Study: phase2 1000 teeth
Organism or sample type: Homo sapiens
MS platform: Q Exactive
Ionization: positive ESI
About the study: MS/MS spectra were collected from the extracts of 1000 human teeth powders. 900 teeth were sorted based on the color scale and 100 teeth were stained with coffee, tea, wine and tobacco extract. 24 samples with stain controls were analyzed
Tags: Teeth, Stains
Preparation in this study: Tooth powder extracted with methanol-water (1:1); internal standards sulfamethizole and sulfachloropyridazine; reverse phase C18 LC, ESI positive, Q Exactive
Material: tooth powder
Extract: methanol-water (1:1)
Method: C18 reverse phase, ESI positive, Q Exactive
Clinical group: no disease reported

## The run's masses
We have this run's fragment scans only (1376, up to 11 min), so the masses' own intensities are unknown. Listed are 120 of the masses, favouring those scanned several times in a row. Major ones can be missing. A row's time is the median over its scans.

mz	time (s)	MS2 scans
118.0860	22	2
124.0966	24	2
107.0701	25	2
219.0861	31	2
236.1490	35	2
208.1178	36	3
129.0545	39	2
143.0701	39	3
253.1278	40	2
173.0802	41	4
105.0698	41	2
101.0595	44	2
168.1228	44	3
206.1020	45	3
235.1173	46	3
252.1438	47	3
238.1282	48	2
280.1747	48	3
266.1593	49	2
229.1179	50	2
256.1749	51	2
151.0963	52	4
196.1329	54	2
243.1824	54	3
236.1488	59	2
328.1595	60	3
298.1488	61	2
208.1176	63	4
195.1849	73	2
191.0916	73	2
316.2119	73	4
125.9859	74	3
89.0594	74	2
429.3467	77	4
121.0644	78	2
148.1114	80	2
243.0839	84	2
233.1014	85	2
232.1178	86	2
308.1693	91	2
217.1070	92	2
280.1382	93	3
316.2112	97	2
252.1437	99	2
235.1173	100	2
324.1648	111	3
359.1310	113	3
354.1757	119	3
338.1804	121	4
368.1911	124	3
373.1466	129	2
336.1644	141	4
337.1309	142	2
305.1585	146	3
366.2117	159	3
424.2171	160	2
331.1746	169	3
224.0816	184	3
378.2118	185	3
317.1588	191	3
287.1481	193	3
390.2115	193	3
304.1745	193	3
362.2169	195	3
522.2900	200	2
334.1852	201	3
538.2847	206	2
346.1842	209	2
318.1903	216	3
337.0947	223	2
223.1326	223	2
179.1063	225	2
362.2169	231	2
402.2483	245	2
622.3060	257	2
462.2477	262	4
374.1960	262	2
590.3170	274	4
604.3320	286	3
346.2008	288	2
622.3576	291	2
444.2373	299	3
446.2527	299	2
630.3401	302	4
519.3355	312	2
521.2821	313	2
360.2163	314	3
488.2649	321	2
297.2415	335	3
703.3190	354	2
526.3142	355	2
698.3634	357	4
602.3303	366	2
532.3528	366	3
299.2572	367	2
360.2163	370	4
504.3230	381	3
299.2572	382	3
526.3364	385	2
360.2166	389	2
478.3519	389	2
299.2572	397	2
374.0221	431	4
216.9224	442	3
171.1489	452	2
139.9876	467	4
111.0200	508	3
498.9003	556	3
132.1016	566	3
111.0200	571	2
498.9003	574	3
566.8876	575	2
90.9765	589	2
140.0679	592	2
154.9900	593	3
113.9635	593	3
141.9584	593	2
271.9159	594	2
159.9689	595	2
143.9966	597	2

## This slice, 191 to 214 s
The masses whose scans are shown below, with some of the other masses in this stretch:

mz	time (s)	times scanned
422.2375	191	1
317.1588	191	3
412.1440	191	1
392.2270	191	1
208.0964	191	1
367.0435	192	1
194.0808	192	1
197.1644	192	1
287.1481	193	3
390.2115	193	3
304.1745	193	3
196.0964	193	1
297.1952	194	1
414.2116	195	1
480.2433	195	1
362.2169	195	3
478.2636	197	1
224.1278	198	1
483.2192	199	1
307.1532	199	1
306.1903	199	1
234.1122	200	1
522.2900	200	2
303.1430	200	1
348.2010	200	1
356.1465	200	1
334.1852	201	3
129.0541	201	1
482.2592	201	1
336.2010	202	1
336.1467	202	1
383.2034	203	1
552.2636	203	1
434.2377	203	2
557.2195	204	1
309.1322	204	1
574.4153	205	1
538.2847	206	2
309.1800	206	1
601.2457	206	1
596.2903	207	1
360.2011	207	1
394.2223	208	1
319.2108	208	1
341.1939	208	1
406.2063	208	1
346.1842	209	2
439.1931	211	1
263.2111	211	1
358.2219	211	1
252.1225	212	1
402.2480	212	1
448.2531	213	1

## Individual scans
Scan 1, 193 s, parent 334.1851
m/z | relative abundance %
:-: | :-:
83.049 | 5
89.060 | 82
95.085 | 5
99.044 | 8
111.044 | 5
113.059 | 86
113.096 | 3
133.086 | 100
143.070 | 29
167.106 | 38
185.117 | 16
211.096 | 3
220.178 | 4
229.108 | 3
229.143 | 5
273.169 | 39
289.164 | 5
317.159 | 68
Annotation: Composition C15H28NO7+; not identified further.
Fragment ions:
83.049 C5H7O+
89.060 C4H9O2+
95.085 C7H11+
99.044 C5H7O2+
111.044 C6H7O2+
113.059 C6H9O2+
133.086 C6H13O3+
143.070 C7H11O3+
167.106 C10H15O2+
185.117 C10H17O3+
229.143 C12H21O4+
273.169 C14H25O5+
289.164 C14H25O6+
317.159 C15H25O7+

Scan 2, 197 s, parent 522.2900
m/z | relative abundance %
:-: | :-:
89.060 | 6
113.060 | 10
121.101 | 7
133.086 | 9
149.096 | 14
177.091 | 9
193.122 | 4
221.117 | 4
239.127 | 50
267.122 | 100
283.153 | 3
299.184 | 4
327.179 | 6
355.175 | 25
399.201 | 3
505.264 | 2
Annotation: C24H44NO11+; most likely C24H40O11 as [M+NH4]+. No structure assigned.
Fragment ions:
89.060 C4H9O2+
113.060 C6H9O2+
121.101 C9H13+
133.086 C6H13O3+
149.096 C10H13O+
177.091 C11H13O2+
221.117 C13H17O3+
239.127 C13H19O4+
267.122 C14H19O5+
327.179 C17H27O6+

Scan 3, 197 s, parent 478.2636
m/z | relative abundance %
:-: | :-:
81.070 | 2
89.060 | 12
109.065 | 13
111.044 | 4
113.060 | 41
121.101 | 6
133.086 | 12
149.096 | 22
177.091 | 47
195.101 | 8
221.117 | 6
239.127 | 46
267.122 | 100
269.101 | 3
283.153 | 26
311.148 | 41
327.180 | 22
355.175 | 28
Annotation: Low-mass fragments fit 149.096 C10H13O+, 133.086 C6H13O3+, 121.101 C9H13+, 113.060 C6H9O2+, 109.065 C7H9O+, 89.060 C4H9O2+. Formula: undetermined. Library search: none.

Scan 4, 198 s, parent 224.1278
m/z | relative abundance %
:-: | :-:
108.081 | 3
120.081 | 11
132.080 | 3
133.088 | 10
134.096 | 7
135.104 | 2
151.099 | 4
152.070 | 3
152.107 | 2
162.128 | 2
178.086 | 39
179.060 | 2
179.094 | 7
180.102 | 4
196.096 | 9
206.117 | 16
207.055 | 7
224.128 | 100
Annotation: Composition C12H18NO3+; not identified further.
Fragment ions:
108.081 C7H10N+
120.081 C8H10N+
132.080 C9H10N+
134.096 C9H12N+
151.099 C9H13NO+•
152.070 C8H10NO2+
152.107 C9H14NO+
162.128 C11H16N+
178.086 C10H12NO2+
179.094 C10H13NO2+•
180.102 C10H14NO2+
196.096 C10H14NO3+
206.117 C12H16NO2+
224.128 C12H18NO3+ precursor

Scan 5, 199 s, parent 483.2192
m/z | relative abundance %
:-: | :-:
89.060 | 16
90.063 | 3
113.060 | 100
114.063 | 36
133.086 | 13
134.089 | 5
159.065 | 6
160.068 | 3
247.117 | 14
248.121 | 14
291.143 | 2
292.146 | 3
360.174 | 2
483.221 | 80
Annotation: Low-mass fragments fit 159.065 C7H11O4+, 133.086 C6H13O3+, 113.060 C6H9O2+, 89.060 C4H9O2+. Commonly read as 89.060 (polyethylene glycol unit), though other structures fit. Formula: undetermined. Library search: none.

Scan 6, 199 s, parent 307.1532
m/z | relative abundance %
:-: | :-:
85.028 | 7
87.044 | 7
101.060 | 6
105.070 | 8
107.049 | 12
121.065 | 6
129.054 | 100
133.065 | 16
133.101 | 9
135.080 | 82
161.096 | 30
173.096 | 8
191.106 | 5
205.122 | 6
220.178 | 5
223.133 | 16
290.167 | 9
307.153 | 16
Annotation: Composition C17H23O5+; not identified further.
Fragment ions:
85.028 C4H5O2+
87.044 C4H7O2+
101.060 C5H9O2+
105.070 C8H9+
107.049 C7H7O+
121.065 C8H9O+
129.054 C6H9O3+
133.065 C9H9O+
133.101 C10H13+
135.080 C9H11O+
161.096 C11H13O+
173.096 C12H13O+
191.106 C12H15O2+
205.122 C13H17O2+
223.133 C13H19O3+
307.153 C17H23O5+ precursor

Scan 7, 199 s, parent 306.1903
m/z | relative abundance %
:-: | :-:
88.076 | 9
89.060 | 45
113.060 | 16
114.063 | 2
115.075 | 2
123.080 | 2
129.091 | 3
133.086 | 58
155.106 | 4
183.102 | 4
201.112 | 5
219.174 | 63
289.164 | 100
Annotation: C14H28NO6+; most likely C14H24O6 as [M+NH4]+. No structure assigned.
Candidates for C14H24O6 [M+NH4]+, with the chance of each:
O=C1CCCCCCC(=O)OCCOCCOCCO1 (in silico), p=9%
1,4,7,10,13,16-hexaoxacycloicos-18-yne, C1#CCOCCOCCOCCOCCOCCOC1, p=5%
CC1(C)C(=O)OCCOCCOCCOC(=O)C1(C)C (in silico), p=4%
none of these, p=82%
Fragment ions:
89.060 C4H9O2+
113.060 C6H9O2+
133.086 C6H13O3+
201.112 C10H17O4+
289.164 C14H25O6+

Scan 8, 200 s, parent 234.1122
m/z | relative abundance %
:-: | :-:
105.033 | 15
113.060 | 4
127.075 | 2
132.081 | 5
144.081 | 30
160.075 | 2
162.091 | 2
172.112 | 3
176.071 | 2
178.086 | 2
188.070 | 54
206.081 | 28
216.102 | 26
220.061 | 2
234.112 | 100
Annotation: C13H16NO3+; most likely C13H15NO3 as [M+H]+. No structure assigned.
Fragment ions:
105.033 C7H5O+
113.060 C6H9O2+
132.081 C9H10N+
144.081 C10H10N+
172.112 C12H14N+
176.071 C10H10NO2+
188.070 C11H10NO2+
206.081 C11H12NO3+
216.102 C13H14NO2+
234.112 C13H16NO3+ precursor

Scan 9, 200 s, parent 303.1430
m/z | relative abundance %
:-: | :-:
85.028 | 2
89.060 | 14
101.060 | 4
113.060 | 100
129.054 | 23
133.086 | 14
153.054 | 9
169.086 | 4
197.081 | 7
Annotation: C14H23O7+; most likely C14H22O7 as [M+H]+. No structure assigned.
Fragment ions:
89.060 C4H9O2+
101.060 C5H9O2+
113.060 C6H9O2+
129.054 C6H9O3+
133.086 C6H13O3+
153.054 C8H9O3+
197.081 C10H13O4+

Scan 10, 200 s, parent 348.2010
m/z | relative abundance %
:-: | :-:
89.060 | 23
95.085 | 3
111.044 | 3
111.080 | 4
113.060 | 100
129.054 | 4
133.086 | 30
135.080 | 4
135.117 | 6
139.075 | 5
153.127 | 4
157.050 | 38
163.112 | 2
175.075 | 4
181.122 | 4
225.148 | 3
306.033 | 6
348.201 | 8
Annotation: C16H30NO7+; most likely C16H26O7 as [M+NH4]+. No structure assigned.
Fragment ions:
89.060 C4H9O2+
113.060 C6H9O2+
133.086 C6H13O3+
135.117 C10H15+
139.075 C8H11O2+
153.127 C10H17O+
157.050 C7H9O4+
348.201 C16H30NO7+ precursor

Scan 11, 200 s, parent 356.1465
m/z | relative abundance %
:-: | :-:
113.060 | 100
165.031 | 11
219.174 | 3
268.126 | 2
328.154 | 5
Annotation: Ion formula probably C15H27KNO6+. This ion alone may not settle the call.
Fragment ions:
113.060 C6H9O2+
165.031 C7H10KO2+

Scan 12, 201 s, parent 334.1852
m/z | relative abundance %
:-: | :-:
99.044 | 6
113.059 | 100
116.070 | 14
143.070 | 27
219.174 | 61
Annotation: C15H28NO7+; most likely C15H24O7 as [M+NH4]+. No structure assigned.
Candidates for C15H24O7 [M+NH4]+, with the chance of each:
C=CC(=O)OCCOCCOCCOCCOC(=O)C(=C)C, p=15%
none of these, p=85%
Fragment ions:
99.044 C5H7O2+
113.059 C6H9O2+
143.070 C7H11O3+

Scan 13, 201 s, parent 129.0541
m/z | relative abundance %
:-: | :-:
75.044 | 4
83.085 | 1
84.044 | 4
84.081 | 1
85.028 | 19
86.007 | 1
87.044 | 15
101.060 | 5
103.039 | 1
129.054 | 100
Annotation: Composition C6H9O3+; not identified further.
Fragment ions:
75.044 C3H7O2+
85.028 C4H5O2+
87.044 C4H7O2+
101.060 C5H9O2+
103.039 C4H7O3+
129.054 C6H9O3+ precursor

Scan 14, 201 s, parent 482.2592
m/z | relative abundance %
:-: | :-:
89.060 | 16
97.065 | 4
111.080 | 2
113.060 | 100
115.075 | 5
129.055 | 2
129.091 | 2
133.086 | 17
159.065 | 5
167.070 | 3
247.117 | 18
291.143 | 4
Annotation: Formula candidates: C21H40NO11+ 0.84. Top candidate: [M+NH4]+ of C21H36O11. Under C21H40NO11+: peaks explained: 247.117 C11H19O6+, 159.065 C7H11O4+, 133.086 C6H13O3+, 115.075 C6H11O2+, 113.060 C6H9O2+, 89.060 C4H9O2+. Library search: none.

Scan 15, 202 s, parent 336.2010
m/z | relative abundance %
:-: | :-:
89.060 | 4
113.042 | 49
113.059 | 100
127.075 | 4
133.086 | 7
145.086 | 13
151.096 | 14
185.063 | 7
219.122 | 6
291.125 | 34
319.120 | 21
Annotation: C15H30NO7+; most likely C15H26O7 as [M+NH4]+. No structure assigned.
Candidates for C15H26O7 [M+NH4]+, with the chance of each:
C=C(C)C(=O)OCCOCCOCCOCCC(=O)OCC, p=23%
none of these, p=77%
Fragment ions:
89.060 C4H9O2+
113.059 C6H9O2+
133.086 C6H13O3+
145.086 C7H13O3+
151.096 C6H15O4+
219.122 C10H19O5+

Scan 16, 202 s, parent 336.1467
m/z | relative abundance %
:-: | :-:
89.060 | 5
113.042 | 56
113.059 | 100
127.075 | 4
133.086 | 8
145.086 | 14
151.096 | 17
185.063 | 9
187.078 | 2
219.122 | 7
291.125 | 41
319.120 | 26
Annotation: Ion formula probably C14H26NO6S+.
Fragment ions:
89.060 C4H9O2+
113.042 C6H9S+
113.059 C6H9O2+
133.086 C6H13O3+
145.086 C7H13O3+
151.096 C6H15O4+
185.063 C9H13O2S+
219.122 C10H19O5+
291.125 C13H23O5S+
319.120 C14H23O6S+

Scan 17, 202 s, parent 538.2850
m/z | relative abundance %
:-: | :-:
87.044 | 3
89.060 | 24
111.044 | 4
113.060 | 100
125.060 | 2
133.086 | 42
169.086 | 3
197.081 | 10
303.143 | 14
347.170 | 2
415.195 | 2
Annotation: C24H44NO12+; most likely C24H40O12 as [M+NH4]+. No structure assigned.
Fragment ions:
89.060 C4H9O2+
111.044 C6H7O2+
113.060 C6H9O2+
133.086 C6H13O3+
197.081 C10H13O4+
303.143 C14H23O7+

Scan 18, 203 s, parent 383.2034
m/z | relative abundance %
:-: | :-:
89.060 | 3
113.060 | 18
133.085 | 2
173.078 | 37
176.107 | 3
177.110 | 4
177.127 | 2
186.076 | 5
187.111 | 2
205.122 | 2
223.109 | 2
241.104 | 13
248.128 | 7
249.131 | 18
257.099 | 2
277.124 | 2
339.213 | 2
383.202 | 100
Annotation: C18H32NaO7+; most likely C18H32O7 as [M+Na]+. No structure assigned.
Fragment ions:
89.060 C4H9O2+
113.060 C6H9O2+
133.085 C6H13O3+
173.078 C6H14NaO4+
177.127 C12H17O+
187.111 C13H15O+
205.122 C13H17O2+
241.104 C10H18NaO5+
257.099 C10H18NaO6+
339.213 C17H32NaO5+
383.202 C18H32NaO7+ precursor

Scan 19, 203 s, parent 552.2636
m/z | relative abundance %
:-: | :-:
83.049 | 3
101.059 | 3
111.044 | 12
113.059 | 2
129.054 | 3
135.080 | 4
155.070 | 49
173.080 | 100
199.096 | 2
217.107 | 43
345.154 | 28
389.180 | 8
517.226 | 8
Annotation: C24H42NO13+; most likely C24H38O13 as [M+NH4]+. No structure assigned.
Candidates for C24H38O13 [M+NH4]+, with the chance of each:
O=C(O)CCCCC(=O)OCCOC(=O)CCCCC(=O)OCCOC(=O)CCCCC(=O)OCCO (in silico), p=8%
O=C(O)CCCCC(=O)OCCOCCOC(=O)CCCCC(=O)OCCOC(=O)CCCCC(=O)O (in silico), p=3%
none of these, p=89%
Fragment ions:
111.044 C6H7O2+
155.070 C8H11O3+
173.080 C8H13O4+
217.107 C10H17O5+
345.154 C16H25O8+
389.180 C18H29O9+
517.226 C24H37O12+

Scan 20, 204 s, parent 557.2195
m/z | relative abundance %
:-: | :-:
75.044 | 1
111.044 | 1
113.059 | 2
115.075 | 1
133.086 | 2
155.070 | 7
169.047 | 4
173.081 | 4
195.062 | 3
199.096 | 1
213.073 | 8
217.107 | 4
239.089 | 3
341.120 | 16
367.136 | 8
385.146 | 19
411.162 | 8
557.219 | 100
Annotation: Comes out with scan 19, and the two masses fit one molecule, C24H38O13, as [M+NH4]+ there and [M+Na]+ here. That would make the ion C24H38NaO13+.
Candidates for C24H38O13 [M+Na]+, with the chance of each:
O=C(O)CCCCC(=O)OCCOC(=O)CCCCC(=O)OCCOC(=O)CCCCC(=O)OCCO (in silico), p=17%
none of these, p=83%
Fragment ions:
75.044 C3H7O2+
111.044 C6H7O2+
113.059 C6H9O2+
115.075 C6H11O2+
133.086 C6H13O3+
155.070 C8H11O3+
169.047 C6H10NaO4+
173.081 C8H13O4+
195.062 C8H12NaO4+
199.096 C10H15O4+
213.073 C8H14NaO5+
217.107 C10H17O5+
239.089 C10H16NaO5+
341.120 C14H22NaO8+
367.136 C16H24NaO8+
385.146 C16H26NaO9+
411.162 C18H28NaO9+
557.219 C24H38NaO13+ precursor

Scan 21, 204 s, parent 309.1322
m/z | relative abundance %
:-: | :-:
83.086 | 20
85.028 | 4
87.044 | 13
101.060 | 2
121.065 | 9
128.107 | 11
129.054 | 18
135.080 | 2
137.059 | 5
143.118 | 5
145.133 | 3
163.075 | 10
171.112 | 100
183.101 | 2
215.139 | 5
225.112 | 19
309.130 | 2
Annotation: Low-mass fragments fit 171.112 C8H15N2O2+, 143.118 C7H15N2O+, 129.054 C6H9O3+, 128.107 C7H14NO+, 121.065 C8H9O+, 87.044 C4H7O2+, 83.086 C6H11+. Formula: undetermined. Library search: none.

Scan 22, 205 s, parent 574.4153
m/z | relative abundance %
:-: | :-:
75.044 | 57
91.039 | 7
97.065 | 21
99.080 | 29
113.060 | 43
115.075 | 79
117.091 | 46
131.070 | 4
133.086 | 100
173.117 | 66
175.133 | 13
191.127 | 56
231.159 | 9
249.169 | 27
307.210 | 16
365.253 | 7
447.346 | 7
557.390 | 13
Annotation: C27H60NO11+; most likely C27H56O11 as [M+NH4]+. No structure assigned.
Fragment ions:
75.044 C3H7O2+
91.039 C3H7O3+
97.065 C6H9O+
99.080 C6H11O+
113.060 C6H9O2+
115.075 C6H11O2+
117.091 C6H13O2+
131.070 C6H11O3+
133.086 C6H13O3+
173.117 C9H17O3+
175.133 C9H19O3+
191.127 C9H19O4+
231.159 C12H23O4+
249.169 C12H25O5+
307.210 C15H31O6+
557.390 C27H57O11+

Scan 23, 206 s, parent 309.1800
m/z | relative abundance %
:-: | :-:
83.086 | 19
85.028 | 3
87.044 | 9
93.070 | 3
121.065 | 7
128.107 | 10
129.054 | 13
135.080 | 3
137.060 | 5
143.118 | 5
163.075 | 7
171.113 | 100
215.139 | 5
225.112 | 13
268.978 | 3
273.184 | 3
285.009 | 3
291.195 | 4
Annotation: C16H25N2O4+; most likely C16H24N2O4 as [M+H]+. No structure assigned.
Fragment ions:
83.086 C6H11+
87.044 C4H7O2+
121.065 C8H9O+
128.107 C7H14NO+
129.054 C6H9O3+
137.060 C8H9O2+
143.118 C7H15N2O+
163.075 C10H11O2+
171.113 C8H15N2O2+
215.139 C10H19N2O3+
225.112 C12H17O4+

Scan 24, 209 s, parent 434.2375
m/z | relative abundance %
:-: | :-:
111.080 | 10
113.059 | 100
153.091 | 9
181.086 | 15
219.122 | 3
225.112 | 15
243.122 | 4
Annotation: C20H36NO9+; most likely C20H32O9 as [M+NH4]+. No structure assigned.
Fragment ions:
111.080 C7H11O+
113.059 C6H9O2+
153.091 C9H13O2+
181.086 C10H13O3+
225.112 C12H17O4+
243.122 C12H19O5+

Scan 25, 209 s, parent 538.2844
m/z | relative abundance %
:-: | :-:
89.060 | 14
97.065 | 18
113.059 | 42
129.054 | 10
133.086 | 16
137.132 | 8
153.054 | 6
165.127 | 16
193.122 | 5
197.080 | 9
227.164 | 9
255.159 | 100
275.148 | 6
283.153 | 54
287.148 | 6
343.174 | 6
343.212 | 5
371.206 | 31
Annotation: Ion formula probably C24H44NO12+.
Fragment ions:
89.060 C4H9O2+
97.065 C6H9O+
113.059 C6H9O2+
129.054 C6H9O3+
133.086 C6H13O3+
137.132 C10H17+
153.054 C8H9O3+
165.127 C11H17O+
193.122 C12H17O2+
197.080 C10H13O4+
227.164 C13H23O3+
255.159 C14H23O4+
275.148 C13H23O6+
283.153 C15H23O5+
287.148 C14H23O6+
343.174 C17H27O7+
343.212 C18H31O6+
371.206 C19H31O7+

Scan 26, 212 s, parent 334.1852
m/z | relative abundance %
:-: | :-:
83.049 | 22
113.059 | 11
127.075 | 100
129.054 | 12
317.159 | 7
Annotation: C15H28NO7+; most likely C15H24O7 as [M+NH4]+. No structure assigned.
Fragment ions:
83.049 C5H7O+
113.059 C6H9O2+
127.075 C7H11O2+
129.054 C6H9O3+
317.159 C15H25O7+

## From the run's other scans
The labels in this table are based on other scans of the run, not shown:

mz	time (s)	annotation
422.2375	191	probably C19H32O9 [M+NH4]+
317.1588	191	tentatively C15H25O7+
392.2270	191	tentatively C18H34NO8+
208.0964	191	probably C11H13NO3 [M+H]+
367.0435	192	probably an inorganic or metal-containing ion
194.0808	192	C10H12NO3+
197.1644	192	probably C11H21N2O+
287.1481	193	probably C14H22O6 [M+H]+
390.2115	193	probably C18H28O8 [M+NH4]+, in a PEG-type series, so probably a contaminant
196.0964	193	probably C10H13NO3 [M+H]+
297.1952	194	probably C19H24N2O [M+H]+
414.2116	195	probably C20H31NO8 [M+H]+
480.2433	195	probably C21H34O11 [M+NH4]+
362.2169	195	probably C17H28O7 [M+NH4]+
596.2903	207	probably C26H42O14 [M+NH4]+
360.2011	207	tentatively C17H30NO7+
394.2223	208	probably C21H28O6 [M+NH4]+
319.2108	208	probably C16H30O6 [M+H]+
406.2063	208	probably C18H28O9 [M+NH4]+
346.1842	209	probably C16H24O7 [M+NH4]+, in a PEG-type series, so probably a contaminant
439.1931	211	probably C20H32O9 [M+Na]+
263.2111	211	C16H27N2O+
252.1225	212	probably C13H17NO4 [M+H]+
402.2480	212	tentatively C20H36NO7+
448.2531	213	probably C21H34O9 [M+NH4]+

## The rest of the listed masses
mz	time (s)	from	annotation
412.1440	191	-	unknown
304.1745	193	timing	probably [M+NH4]+ of the molecule that gives 287.1481 (C14H22O6)
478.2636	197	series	likely a PEG-type polymer or detergent, one of a series 44.026 Da apart in neutral mass
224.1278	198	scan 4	C12H18NO3+
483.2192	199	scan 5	unknown
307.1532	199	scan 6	C17H23O5+
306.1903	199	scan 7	probably C14H24O6 [M+NH4]+
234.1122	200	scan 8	probably C13H15NO3 [M+H]+
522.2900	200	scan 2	probably C24H40O11 [M+NH4]+, in a PEG-type series, so probably a contaminant
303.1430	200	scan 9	probably C14H22O7 [M+H]+
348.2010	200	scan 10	probably C16H26O7 [M+NH4]+
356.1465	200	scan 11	tentatively C15H27KNO6+
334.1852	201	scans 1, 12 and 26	probably C15H24O7 [M+NH4]+
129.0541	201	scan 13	C6H9O3+
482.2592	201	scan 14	unknown
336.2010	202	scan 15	probably C15H26O7 [M+NH4]+
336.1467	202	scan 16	tentatively C14H26NO6S+
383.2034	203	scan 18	probably C18H32O7 [M+Na]+
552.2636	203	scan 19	probably C24H38O13 [M+NH4]+
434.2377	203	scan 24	probably C20H32O9 [M+NH4]+, in a PEG-type series, so probably a contaminant
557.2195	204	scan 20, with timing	probably [M+Na]+ of the molecule that gives 552.2636 (C24H38O13)
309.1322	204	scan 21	unknown
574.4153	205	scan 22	probably C27H56O11 [M+NH4]+
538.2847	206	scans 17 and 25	probably C24H40O12 [M+NH4]+
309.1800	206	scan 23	probably C16H24N2O4 [M+H]+
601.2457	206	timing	probably [M+Na]+ of the molecule that gives 596.2903 (C26H42O14)
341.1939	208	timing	probably [M+Na]+ of the molecule that gives 319.2108 (C16H30O6)
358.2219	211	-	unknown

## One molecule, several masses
- At 193 s, 2 masses probably come from one molecule, C14H22O6: 287.1481 [M+H]+ and 304.1745 [M+NH4]+.
- At 203 s, 2 masses probably come from one molecule, C24H38O13: 552.2636 [M+NH4]+ and 557.2195 [M+Na]+.
- At 207 s, 2 masses probably come from one molecule, C26H42O14: 596.2903 [M+NH4]+ and 601.2457 [M+Na]+.
- At 208 s, 2 masses probably come from one molecule, C16H30O6: 319.2108 [M+H]+ and 341.1939 [M+Na]+.